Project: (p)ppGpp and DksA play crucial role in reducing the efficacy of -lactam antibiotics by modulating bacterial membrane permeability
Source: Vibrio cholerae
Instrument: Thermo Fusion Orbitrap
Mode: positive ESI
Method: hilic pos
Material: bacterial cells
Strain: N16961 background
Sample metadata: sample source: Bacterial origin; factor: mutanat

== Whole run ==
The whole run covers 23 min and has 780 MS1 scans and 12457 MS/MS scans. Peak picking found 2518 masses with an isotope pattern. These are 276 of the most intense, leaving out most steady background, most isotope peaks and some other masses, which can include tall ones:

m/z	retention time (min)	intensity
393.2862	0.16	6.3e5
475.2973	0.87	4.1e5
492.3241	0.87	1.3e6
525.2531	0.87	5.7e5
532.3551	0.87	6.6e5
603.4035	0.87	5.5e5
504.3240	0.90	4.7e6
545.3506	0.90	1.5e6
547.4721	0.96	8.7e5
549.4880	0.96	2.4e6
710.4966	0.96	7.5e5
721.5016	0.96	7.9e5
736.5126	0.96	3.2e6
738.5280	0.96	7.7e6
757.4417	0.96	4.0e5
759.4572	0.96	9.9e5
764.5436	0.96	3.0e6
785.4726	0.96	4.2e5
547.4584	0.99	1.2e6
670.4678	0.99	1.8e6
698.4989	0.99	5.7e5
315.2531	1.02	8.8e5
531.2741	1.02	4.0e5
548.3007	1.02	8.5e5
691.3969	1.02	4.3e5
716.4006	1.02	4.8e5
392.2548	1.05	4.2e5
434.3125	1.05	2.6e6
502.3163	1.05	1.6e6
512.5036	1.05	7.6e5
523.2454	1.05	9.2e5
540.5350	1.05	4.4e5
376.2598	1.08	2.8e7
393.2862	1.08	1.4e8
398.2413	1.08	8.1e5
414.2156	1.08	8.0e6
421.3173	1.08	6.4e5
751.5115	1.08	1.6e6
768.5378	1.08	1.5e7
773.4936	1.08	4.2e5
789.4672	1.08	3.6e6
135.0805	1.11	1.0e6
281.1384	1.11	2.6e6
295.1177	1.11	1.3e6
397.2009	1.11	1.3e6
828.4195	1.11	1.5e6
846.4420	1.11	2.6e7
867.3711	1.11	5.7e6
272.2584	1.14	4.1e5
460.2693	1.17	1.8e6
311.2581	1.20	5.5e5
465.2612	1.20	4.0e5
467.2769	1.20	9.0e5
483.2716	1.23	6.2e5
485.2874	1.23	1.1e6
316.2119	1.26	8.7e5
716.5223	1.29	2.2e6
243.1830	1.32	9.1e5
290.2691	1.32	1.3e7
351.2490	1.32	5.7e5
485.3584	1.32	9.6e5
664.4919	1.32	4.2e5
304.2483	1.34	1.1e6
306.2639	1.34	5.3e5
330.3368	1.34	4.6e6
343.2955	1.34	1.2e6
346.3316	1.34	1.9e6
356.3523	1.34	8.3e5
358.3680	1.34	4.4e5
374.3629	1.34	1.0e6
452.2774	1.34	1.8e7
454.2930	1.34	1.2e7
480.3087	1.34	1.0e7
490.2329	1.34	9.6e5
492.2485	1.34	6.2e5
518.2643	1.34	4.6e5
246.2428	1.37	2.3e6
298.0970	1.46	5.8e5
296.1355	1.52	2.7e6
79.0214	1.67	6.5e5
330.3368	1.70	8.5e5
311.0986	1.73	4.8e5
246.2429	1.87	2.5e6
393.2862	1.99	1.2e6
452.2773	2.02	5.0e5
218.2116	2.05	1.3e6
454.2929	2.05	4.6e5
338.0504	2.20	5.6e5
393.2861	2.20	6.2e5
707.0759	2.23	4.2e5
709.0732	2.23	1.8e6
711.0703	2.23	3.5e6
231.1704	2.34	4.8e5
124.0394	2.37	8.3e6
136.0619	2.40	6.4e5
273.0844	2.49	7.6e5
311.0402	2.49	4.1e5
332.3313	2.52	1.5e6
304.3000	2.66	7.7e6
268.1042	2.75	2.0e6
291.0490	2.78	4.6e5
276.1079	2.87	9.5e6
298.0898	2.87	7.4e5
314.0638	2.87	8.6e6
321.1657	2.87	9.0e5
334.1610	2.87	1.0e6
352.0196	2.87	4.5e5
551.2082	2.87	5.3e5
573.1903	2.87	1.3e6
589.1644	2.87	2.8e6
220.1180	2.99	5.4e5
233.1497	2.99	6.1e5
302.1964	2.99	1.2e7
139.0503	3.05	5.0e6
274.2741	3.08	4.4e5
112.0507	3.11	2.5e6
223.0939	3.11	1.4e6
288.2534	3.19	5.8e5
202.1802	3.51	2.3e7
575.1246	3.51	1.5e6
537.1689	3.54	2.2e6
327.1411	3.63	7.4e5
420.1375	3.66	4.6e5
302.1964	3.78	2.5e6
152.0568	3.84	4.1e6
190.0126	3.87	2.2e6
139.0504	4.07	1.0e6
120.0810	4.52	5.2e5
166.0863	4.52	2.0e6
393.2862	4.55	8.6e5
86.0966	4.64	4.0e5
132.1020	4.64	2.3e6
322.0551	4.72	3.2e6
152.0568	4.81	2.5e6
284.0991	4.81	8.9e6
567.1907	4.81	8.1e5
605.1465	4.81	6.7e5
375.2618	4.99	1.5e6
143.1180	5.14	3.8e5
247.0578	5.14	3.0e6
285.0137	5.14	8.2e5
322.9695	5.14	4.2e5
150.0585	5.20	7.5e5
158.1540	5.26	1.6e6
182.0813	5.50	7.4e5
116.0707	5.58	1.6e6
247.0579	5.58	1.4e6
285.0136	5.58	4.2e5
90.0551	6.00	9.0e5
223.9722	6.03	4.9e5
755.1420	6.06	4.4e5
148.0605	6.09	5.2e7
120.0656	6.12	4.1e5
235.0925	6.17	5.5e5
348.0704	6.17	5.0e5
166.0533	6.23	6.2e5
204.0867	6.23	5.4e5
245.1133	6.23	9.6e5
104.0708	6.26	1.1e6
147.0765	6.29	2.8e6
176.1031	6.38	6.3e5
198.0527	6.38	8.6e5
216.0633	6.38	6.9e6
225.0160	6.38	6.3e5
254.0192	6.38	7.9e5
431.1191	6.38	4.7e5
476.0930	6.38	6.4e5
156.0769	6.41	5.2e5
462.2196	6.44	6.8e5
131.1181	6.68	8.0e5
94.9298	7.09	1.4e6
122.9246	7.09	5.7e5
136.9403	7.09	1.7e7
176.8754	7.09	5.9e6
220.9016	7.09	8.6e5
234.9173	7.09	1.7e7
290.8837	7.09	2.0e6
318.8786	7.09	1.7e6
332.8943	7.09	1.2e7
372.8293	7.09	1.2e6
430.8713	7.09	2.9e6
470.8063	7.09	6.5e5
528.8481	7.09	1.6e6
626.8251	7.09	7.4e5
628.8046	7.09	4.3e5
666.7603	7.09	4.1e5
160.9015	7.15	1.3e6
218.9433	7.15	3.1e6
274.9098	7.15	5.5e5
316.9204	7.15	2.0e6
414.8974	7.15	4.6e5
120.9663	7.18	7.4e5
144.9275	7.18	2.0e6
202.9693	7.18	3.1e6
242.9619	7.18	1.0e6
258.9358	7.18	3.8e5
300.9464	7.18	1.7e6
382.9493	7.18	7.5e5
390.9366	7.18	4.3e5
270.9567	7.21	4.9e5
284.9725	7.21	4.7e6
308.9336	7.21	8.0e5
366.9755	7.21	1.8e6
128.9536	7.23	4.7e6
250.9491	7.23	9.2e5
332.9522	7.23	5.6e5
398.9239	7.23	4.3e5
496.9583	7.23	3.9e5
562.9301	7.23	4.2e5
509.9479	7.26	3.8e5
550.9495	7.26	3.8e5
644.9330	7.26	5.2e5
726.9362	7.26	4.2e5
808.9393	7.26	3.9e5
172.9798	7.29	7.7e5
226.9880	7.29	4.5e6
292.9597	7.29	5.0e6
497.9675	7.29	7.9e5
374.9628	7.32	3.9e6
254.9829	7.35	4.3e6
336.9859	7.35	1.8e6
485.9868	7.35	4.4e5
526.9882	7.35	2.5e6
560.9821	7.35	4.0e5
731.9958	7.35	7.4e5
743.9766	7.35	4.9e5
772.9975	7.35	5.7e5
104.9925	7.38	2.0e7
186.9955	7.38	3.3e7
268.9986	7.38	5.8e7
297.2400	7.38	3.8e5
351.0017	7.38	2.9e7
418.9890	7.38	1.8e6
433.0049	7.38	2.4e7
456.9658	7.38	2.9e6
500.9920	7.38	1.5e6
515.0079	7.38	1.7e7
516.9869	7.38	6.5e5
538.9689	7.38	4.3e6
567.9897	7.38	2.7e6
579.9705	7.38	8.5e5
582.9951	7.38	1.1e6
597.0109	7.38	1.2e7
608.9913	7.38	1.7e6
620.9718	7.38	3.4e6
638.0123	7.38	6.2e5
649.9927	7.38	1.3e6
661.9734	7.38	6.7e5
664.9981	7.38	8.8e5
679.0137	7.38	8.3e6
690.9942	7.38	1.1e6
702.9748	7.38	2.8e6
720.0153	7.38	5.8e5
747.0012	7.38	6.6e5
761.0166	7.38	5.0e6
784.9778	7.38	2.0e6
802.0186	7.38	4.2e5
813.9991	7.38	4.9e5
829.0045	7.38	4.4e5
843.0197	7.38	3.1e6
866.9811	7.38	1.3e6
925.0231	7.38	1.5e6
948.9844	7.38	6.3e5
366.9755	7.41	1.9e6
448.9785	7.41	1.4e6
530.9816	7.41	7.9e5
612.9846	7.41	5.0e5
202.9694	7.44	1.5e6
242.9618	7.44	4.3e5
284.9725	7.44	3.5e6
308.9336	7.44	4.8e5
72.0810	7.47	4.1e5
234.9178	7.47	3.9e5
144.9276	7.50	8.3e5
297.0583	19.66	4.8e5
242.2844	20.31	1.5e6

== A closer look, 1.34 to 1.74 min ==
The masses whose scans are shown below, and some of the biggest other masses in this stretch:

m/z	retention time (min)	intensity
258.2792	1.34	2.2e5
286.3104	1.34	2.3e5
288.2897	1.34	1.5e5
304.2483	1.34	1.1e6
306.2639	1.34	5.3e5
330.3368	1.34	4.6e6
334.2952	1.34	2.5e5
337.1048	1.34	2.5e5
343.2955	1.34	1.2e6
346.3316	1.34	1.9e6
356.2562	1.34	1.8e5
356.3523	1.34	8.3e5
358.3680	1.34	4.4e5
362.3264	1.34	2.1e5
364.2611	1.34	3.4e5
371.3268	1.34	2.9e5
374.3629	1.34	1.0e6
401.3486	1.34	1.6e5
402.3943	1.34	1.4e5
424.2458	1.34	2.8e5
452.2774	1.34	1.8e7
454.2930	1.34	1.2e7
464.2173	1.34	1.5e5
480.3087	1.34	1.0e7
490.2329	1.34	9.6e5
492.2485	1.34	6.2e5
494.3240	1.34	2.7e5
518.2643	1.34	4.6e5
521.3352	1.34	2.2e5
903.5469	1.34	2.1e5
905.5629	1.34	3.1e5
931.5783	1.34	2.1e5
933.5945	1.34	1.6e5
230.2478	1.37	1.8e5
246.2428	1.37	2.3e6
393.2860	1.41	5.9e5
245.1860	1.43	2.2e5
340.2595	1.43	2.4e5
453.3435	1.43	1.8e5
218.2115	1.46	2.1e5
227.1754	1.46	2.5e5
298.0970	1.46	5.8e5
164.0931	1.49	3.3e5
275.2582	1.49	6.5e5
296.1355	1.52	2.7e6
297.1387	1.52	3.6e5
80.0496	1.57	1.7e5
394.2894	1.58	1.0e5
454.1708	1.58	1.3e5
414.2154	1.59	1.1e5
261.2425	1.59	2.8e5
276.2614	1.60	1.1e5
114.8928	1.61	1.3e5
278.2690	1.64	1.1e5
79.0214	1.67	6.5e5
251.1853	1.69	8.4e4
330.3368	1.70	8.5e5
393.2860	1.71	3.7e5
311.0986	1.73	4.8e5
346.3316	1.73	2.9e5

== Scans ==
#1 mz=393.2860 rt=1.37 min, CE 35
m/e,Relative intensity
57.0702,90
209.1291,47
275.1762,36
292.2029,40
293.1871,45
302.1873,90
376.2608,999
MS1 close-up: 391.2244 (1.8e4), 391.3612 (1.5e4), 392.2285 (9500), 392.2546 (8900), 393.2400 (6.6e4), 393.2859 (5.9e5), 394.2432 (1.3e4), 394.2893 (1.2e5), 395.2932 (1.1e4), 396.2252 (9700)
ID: Tentatively CC(C)(C)C(=O)Nc1cc(NC(=O)C(C)(C)C)cc(NC(=O)C(C)(C)C)c1 or a related isomer (C21H33N3O3, [M+NH4]+). Confidence 0.51. Class: Benzene and substituted derivatives.
Possible structures for C21H33N3O3 [M+NH4]+ (probability):
- CC(C)(C)C(=O)Nc1cc(NC(=O)C(C)(C)C)cc(NC(=O)C(C)(C)C)c1, p=0.36
- something else, p=0.64
Fragment ions:
- 376.2608 = C21H34N3O3+ loss of NH3
- 293.1871 = C16H25N2O3+ loss of C5H12N2
- 292.2029 = C16H26N3O2+ loss of C5H11NO
- 209.1291 = C11H17N2O2+ loss of C10H20N2O
- 57.0702 = C4H9+

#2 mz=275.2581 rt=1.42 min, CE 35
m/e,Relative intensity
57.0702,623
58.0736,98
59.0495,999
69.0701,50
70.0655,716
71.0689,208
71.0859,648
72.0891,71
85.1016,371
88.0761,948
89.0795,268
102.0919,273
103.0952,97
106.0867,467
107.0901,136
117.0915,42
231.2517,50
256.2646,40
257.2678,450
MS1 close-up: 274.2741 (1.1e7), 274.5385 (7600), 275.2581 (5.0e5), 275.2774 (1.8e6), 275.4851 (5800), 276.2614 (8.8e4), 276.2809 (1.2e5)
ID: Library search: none. No confident formula. The spectrum may be mixed.

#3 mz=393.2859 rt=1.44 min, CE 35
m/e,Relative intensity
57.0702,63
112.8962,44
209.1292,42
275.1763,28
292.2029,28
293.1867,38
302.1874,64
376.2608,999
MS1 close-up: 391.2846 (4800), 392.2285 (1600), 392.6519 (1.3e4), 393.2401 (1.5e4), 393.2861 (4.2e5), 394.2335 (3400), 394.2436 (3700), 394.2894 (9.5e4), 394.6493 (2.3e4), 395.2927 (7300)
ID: Tentatively CC(C)(C)C(=O)Nc1cc(NC(=O)C(C)(C)C)cc(NC(=O)C(C)(C)C)c1 or a related isomer (C21H33N3O3, [M+NH4]+). Confidence 0.51. Class: Benzene and substituted derivatives.
Possible structures for C21H33N3O3 [M+NH4]+ (probability):
- CC(C)(C)C(=O)Nc1cc(NC(=O)C(C)(C)C)cc(NC(=O)C(C)(C)C)c1, p=0.36
- something else, p=0.64
Fragment ions:
- 376.2608 = C21H34N3O3+ loss of NH3
- 209.1292 = C11H17N2O2+ loss of C10H20N2O
- 57.0702 = C4H9+

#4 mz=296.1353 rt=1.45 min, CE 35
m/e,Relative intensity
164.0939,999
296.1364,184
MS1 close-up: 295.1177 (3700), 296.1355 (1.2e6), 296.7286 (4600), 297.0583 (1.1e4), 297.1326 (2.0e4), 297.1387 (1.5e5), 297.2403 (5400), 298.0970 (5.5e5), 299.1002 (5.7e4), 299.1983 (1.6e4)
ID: Likely formula C12H17N5O4 ([M+H]+, ion C12H18N5O4+). This scan alone may not settle the call. Confidence 0.71.
Possible structures for C12H17N5O4 [M+H]+ (probability):
- N6,N6-Dimethyladenosine, CN(C)c1ncnc2c1ncn2C1OC(CO)C(O)C1O, p=0.35
- n6-ethyladenosine, CCNc1ncnc2c1ncn2C1OC(CO)C(O)C1O, p=0.04
- something else, p=0.61
Fragment ions:
- 296.1364 = precursor
- 164.0939 = C7H10N5+ loss of C5H8O4

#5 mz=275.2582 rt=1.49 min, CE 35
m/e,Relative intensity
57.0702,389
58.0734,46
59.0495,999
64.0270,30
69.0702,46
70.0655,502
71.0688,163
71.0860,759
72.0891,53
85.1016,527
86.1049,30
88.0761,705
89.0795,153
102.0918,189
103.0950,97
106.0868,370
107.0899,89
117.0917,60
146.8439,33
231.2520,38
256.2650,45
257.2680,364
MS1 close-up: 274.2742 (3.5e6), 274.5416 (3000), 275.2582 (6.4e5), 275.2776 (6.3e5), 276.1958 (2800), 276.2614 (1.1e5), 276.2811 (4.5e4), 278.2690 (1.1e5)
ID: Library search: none. No confident formula. The spectrum may be mixed.

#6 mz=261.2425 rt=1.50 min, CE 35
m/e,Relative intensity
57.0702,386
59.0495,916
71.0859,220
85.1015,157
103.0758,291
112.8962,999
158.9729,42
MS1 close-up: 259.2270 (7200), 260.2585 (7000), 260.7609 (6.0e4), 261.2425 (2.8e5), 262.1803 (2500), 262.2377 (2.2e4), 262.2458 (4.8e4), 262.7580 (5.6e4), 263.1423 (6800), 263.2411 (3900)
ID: Likely formula C15H32O3 ([M+H]+, ion C15H33O3+). Confidence 0.96. Class: Organooxygen compounds.
Possible structures for C15H32O3 [M+H]+ (probability):
- 1-[2-(2-methoxyethoxy)ethoxy]decane, CCCCCCCCCCOCCOCCOC, p=0.45
- something else, p=0.55
Fragment ions:
- 103.0758 = C5H11O2+ loss of C10H22O
- 85.1015 = C6H13+ loss of C9H20O3
- 71.0859 = C5H11+ loss of C10H22O3
- 59.0495 = C3H7O+
- 57.0702 = C4H9+

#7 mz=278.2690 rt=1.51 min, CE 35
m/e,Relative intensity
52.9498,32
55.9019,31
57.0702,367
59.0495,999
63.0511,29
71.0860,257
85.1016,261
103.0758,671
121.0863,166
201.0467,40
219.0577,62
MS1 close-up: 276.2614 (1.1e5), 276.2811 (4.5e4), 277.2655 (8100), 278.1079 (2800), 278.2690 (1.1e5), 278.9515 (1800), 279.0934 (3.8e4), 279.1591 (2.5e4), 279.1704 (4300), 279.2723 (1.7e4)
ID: Tentatively 1-[2-(2-methoxyethoxy)ethoxy]decane, CCCCCCCCCCOCCOCCOC or a related isomer (C15H32O3, [M+NH4]+). Confidence 0.52. Class: Organooxygen compounds.
Fragment ions:
- 121.0863 = C5H13O3+ loss of C10H23N
- 103.0758 = C5H11O2+
- 85.1016 = C6H13+
- 71.0860 = C5H11+
- 59.0495 = C3H7O+
- 57.0702 = C4H9+

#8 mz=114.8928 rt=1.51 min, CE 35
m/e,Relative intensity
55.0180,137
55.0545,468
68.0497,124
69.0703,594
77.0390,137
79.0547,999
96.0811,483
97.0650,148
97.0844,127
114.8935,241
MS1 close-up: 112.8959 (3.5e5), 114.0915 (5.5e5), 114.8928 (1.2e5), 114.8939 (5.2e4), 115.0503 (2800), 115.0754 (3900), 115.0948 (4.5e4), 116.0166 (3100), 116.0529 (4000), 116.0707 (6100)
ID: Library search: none. No confident formula.

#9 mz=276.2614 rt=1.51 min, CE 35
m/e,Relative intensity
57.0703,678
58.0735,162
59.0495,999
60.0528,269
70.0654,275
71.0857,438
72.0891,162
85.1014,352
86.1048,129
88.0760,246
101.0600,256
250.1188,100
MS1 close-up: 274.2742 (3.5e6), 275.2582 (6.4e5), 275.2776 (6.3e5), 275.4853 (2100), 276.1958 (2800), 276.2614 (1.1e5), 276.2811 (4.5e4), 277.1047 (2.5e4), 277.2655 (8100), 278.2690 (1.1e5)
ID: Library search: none. No confident formula.

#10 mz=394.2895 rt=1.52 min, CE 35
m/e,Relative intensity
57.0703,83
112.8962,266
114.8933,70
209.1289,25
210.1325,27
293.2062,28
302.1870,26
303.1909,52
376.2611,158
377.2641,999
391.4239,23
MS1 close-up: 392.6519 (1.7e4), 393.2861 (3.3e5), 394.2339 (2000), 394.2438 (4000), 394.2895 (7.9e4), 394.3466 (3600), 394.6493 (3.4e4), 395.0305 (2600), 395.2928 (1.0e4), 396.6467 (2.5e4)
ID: Best ion formula, uncertain: C21H37N4O3+. What was isolated is the M+1 isotope of that ion.

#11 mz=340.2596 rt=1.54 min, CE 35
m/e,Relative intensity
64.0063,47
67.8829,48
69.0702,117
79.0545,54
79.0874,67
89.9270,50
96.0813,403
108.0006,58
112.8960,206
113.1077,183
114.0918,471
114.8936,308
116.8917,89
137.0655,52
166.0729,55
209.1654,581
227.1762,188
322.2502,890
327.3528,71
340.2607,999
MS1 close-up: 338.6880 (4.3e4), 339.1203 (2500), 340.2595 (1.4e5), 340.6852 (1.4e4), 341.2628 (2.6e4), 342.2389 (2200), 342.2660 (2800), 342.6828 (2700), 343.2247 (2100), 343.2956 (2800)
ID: [M+H]+ of C18H33N3O3, probably O=C1CCCCCNC(=O)CCCCCNC(=O)CCCCCN1. Confidence 0.73. Class: Lactams.
Possible structures for C18H33N3O3 [M+H]+ (probability):
- O=C1CCCCCNC(=O)CCCCCNC(=O)CCCCCN1, p=0.73
- something else, p=0.27
Fragment ions:
- 340.2607 = precursor
- 322.2502 = C18H32N3O2+ loss of H2O
- 227.1762 = C12H23N2O2+ loss of C6H11NO
- 209.1654 = C12H21N2O+ loss of C6H13NO2
- 114.0918 = C6H12NO+
- 113.1077 = C6H13N2+
- 96.0813 = C6H10N+
- 79.0545 = C6H7+
- 69.0702 = C5H9+

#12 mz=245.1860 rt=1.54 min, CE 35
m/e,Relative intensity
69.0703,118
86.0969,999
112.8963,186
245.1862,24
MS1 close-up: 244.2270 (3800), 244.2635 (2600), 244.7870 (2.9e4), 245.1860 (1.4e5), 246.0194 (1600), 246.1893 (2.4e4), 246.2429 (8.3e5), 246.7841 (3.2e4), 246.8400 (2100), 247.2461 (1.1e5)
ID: Likely formula C12H24N2O3 ([M+H]+, ion C12H25N2O3+). Confidence 0.82.
Fragment ions:
- 245.1862 = precursor
- 86.0969 = C5H12N+ loss of C7H13NO3
- 69.0703 = C5H9+ loss of C7H16N2O3

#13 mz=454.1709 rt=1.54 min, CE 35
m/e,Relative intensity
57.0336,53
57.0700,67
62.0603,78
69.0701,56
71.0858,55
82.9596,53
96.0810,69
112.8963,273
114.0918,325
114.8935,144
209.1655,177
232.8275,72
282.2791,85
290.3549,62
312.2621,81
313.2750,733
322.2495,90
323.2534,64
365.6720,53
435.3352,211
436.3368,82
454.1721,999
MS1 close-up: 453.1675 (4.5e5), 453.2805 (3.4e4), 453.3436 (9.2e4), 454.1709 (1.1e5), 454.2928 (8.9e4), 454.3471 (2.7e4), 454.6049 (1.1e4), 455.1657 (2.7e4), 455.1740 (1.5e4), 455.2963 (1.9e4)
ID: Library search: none. No confident formula. The spectrum may be mixed.

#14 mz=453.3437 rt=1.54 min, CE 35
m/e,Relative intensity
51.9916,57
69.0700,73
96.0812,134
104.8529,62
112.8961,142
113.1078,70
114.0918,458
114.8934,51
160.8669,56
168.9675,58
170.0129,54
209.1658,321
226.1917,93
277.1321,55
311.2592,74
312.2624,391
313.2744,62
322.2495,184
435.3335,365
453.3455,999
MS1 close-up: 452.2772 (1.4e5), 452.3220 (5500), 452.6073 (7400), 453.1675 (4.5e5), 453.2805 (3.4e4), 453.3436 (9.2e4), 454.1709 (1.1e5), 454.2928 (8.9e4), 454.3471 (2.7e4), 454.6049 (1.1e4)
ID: Best ion formula, uncertain: C24H45N4O4+. Confidence 0.80. The spectrum may be mixed.
Fragment ions:
- 453.3455 = precursor
- 435.3335 = C24H43N4O3+ loss of H2O
- 322.2495 = C18H32N3O2+ loss of C6H13NO2
- 313.2744 = C19H37O3+ loss of C5H8N4O
- 311.2592 = C19H35O3+ loss of C5H10N4O
- 226.1917 = C12H24N3O+
- 209.1658 = C12H21N2O+
- 114.0918 = C6H12NO+
- 113.1078 = C6H13N2+
- 96.0812 = C6H10N+
- 69.0700 = C5H9+

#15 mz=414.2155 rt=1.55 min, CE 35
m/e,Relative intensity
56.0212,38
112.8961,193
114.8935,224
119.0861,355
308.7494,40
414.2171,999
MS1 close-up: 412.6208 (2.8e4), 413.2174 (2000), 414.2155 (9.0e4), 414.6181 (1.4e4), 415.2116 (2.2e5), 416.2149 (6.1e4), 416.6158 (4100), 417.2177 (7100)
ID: Ion formula C21H33KN3O3+; adduct and structure open. This ion alone may not settle the call.

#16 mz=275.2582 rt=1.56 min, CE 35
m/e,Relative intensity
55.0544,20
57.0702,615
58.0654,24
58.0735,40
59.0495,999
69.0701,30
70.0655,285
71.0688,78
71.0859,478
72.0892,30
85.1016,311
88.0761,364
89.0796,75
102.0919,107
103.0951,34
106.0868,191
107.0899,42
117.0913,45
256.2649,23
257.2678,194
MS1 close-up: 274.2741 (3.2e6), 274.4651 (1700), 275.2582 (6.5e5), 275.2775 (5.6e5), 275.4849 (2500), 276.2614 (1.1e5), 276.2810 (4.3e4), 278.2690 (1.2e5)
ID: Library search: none. No confident formula.

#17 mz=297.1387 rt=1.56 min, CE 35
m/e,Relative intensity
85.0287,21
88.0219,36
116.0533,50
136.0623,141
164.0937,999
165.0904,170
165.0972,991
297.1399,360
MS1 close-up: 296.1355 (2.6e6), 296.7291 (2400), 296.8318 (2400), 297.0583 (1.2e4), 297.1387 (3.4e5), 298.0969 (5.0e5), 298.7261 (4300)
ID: Likely formula C12H17N5O4 ([M+H]+, ion C12H18N5O4+). What was isolated is the M+1 isotope of that ion. Confidence 0.71.

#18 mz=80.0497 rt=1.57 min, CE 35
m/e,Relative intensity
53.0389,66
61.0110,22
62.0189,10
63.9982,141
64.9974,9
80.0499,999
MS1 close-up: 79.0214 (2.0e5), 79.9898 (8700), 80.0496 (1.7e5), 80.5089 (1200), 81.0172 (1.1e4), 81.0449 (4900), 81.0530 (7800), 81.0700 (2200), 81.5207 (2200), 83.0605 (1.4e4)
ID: Best ion formula, uncertain: C5H6N+.

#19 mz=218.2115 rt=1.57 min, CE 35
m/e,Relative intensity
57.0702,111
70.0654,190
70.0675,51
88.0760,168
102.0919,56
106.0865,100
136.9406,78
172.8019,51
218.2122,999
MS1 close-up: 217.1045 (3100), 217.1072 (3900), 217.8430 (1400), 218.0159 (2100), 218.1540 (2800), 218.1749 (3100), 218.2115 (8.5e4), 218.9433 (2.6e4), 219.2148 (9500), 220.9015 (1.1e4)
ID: Tentatively 2-[2-hydroxyethyl(octyl)amino]ethanol, CCCCCCCCN(CCO)CCO (C12H27NO2, [M+H]+). Confidence 0.56. Class: Organonitrogen compounds.
Possible structures (probability):
- 2-[2-hydroxyethyl(octyl)amino]ethanol, CCCCCCCCN(CCO)CCO as [M+H]+, p=0.56
- Dodecanoic acid, CCCCCCCCCCCC(=O)O as [M+NH4]+, p=0.07
- something else, p=0.37
Fragment ions:
- 218.2122 = precursor
- 106.0865 = C4H12NO2+ loss of C8H16
- 102.0919 = C5H12NO+ loss of C7H16O
- 88.0760 = C4H10NO+ loss of C8H18O
- 70.0654 = C4H8N+
- 57.0702 = C4H9+ loss of C8H19NO2

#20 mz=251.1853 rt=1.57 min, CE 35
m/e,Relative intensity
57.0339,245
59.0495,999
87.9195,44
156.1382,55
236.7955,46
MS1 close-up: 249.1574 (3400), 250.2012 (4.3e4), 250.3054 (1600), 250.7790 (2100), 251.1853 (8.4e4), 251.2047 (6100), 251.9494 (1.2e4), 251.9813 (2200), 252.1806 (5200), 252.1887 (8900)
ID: Tentatively Tetrapropylene glycol, CC(O)COC(C)COC(C)COC(C)CO (C12H26O5, [M+H]+). Confidence 0.70. Class: Organooxygen compounds.
Possible structures for C12H26O5 [M+H]+ (probability):
- Tetrapropylene glycol, CC(O)COC(C)COC(C)COC(C)CO, p=0.70
- CC(O)COC(C)COCC(C)OCC(C)O, p=0.07
- CCC(O)OC(C)COCC(C)OC(O)CC, p=0.03
- something else, p=0.20
Fragment ions:
- 59.0495 = C3H7O+ loss of C9H20O4
- 57.0339 = C3H5O+

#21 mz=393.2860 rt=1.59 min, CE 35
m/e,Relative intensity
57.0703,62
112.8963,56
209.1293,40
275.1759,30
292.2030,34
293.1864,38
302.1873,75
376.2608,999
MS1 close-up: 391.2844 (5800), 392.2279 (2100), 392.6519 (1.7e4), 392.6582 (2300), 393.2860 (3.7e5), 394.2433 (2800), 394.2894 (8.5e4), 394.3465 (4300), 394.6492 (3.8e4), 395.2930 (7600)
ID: Tentatively CC(C)(C)C(=O)Nc1cc(NC(=O)C(C)(C)C)cc(NC(=O)C(C)(C)C)c1 or a related isomer (C21H33N3O3, [M+NH4]+). Confidence 0.51. Class: Benzene and substituted derivatives.
Possible structures for C21H33N3O3 [M+NH4]+ (probability):
- CC(C)(C)C(=O)Nc1cc(NC(=O)C(C)(C)C)cc(NC(=O)C(C)(C)C)c1, p=0.36
- something else, p=0.64
Fragment ions:
- 376.2608 = C21H34N3O3+ loss of NH3
- 57.0703 = C4H9+

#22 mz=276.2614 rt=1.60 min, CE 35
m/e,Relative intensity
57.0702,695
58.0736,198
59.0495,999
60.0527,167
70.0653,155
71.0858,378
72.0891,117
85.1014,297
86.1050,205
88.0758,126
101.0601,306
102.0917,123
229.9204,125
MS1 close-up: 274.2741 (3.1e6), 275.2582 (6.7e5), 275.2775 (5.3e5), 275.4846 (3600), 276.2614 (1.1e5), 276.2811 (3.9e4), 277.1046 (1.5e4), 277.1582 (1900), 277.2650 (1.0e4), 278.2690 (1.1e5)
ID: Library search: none. No confident formula.

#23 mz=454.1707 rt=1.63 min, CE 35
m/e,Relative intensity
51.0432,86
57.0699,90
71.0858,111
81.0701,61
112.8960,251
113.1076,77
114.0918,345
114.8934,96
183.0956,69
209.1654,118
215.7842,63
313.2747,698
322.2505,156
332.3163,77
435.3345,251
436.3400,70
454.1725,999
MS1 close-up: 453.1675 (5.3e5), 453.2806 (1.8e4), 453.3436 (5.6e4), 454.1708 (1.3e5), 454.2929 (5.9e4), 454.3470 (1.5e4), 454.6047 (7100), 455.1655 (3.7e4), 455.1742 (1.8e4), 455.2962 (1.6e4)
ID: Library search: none. No confident formula.

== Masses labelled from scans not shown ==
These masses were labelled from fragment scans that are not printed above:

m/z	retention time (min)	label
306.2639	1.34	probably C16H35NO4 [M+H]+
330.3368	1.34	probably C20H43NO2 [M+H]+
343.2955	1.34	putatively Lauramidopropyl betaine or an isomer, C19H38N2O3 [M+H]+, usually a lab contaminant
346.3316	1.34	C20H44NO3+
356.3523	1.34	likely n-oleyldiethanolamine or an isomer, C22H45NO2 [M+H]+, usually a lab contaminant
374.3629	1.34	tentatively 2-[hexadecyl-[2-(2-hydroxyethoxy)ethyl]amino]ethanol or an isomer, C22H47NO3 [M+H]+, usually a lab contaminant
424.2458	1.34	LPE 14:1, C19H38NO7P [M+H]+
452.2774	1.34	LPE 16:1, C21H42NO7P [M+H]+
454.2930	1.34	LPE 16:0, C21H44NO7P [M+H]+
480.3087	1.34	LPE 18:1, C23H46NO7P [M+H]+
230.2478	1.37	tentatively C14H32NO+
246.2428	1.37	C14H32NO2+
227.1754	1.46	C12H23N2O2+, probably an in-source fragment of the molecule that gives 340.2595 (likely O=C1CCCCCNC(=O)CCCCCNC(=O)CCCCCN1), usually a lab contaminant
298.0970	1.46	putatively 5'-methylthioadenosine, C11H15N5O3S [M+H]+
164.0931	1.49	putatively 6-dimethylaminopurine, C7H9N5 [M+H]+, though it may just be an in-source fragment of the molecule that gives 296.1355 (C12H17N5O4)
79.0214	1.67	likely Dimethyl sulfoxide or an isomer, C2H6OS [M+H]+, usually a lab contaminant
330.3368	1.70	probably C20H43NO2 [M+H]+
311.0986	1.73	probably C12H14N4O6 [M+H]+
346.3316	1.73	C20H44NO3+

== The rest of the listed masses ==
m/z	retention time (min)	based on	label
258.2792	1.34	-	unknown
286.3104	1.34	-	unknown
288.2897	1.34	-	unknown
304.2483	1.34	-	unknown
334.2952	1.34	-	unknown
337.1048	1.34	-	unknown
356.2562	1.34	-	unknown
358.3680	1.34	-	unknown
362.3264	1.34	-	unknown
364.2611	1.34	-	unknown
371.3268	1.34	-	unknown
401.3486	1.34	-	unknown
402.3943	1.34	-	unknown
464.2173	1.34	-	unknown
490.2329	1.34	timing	probably [M+K]+ of the molecule that gives 452.2774 (LPE 16:1)
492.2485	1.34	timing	probably [M+K]+ of the molecule that gives 454.2930 (LPE 16:0)
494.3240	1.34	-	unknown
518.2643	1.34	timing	probably [M+K]+ of the molecule that gives 480.3087 (LPE 18:1)
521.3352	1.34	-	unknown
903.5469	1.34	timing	probably [2M+H]+ of the molecule that gives 452.2774 (LPE 16:1)
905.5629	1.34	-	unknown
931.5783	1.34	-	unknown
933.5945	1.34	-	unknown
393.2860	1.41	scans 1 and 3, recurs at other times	tentatively CC(C)(C)C(=O)Nc1cc(NC(=O)C(C)(C)C)cc(NC(=O)C(C)(C)C)c1 or an isomer, C21H33N3O3 [M+NH4]+, usually a lab contaminant (perhaps background, or a peak's tail)
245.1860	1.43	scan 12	probably C12H24N2O3 [M+H]+
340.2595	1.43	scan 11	likely O=C1CCCCCNC(=O)CCCCCNC(=O)CCCCCN1, C18H33N3O3 [M+H]+, usually a lab contaminant
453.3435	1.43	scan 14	tentatively C24H45N4O4+ (the spectrum may be mixed)
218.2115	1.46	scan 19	tentatively 2-[2-hydroxyethyl(octyl)amino]ethanol, C12H27NO2 [M+H]+, usually a lab contaminant
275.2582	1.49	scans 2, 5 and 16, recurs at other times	unknown (perhaps background, or a peak's tail)
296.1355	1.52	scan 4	probably C12H17N5O4 [M+H]+
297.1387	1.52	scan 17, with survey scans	probably an isotope peak of 296.1355
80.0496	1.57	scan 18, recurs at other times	tentatively C5H6N+ (perhaps background, or a peak's tail)
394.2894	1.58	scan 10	perhaps an isotope peak of C21H37N4O3+
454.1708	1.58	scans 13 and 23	unknown
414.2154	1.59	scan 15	probably C21H33KN3O3+
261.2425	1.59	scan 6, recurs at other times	probably C15H32O3 [M+H]+ (perhaps background, or a peak's tail)
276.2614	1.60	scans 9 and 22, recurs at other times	unknown (perhaps background, or a peak's tail)
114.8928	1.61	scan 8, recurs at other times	unknown (perhaps background, or a peak's tail)
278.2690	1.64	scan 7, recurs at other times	tentatively 1-[2-(2-methoxyethoxy)ethoxy]decane or an isomer, C15H32O3 [M+NH4]+, usually a lab contaminant (perhaps background, or a peak's tail)
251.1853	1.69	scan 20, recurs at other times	tentatively Tetrapropylene glycol, C12H26O5 [M+H]+, usually a lab contaminant (perhaps background, or a peak's tail)
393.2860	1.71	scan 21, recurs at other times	tentatively CC(C)(C)C(=O)Nc1cc(NC(=O)C(C)(C)C)cc(NC(=O)C(C)(C)C)c1 or an isomer, C21H33N3O3 [M+NH4]+, usually a lab contaminant (perhaps background, or a peak's tail)

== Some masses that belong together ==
- At 1.34 min, 3 masses probably come from one molecule, LPE 16:1 (C21H42NO7P): 452.2774 [M+H]+, 490.2329 [M+K]+ and 903.5469 [2M+H]+.
- At 1.34 min, 2 masses probably come from one molecule, LPE 16:0 (C21H44NO7P): 454.2930 [M+H]+ and 492.2485 [M+K]+.
- At 1.34 min, 2 masses probably come from one molecule, LPE 18:1 (C23H46NO7P): 480.3087 [M+H]+ and 518.2643 [M+K]+.
- At 1.43 min, 2 masses probably come from one molecule, likely O=C1CCCCCNC(=O)CCCCCNC(=O)CCCCCN1 (C18H33N3O3), usually a lab contaminant: 340.2595 [M+H]+ and 227.1754 fragment.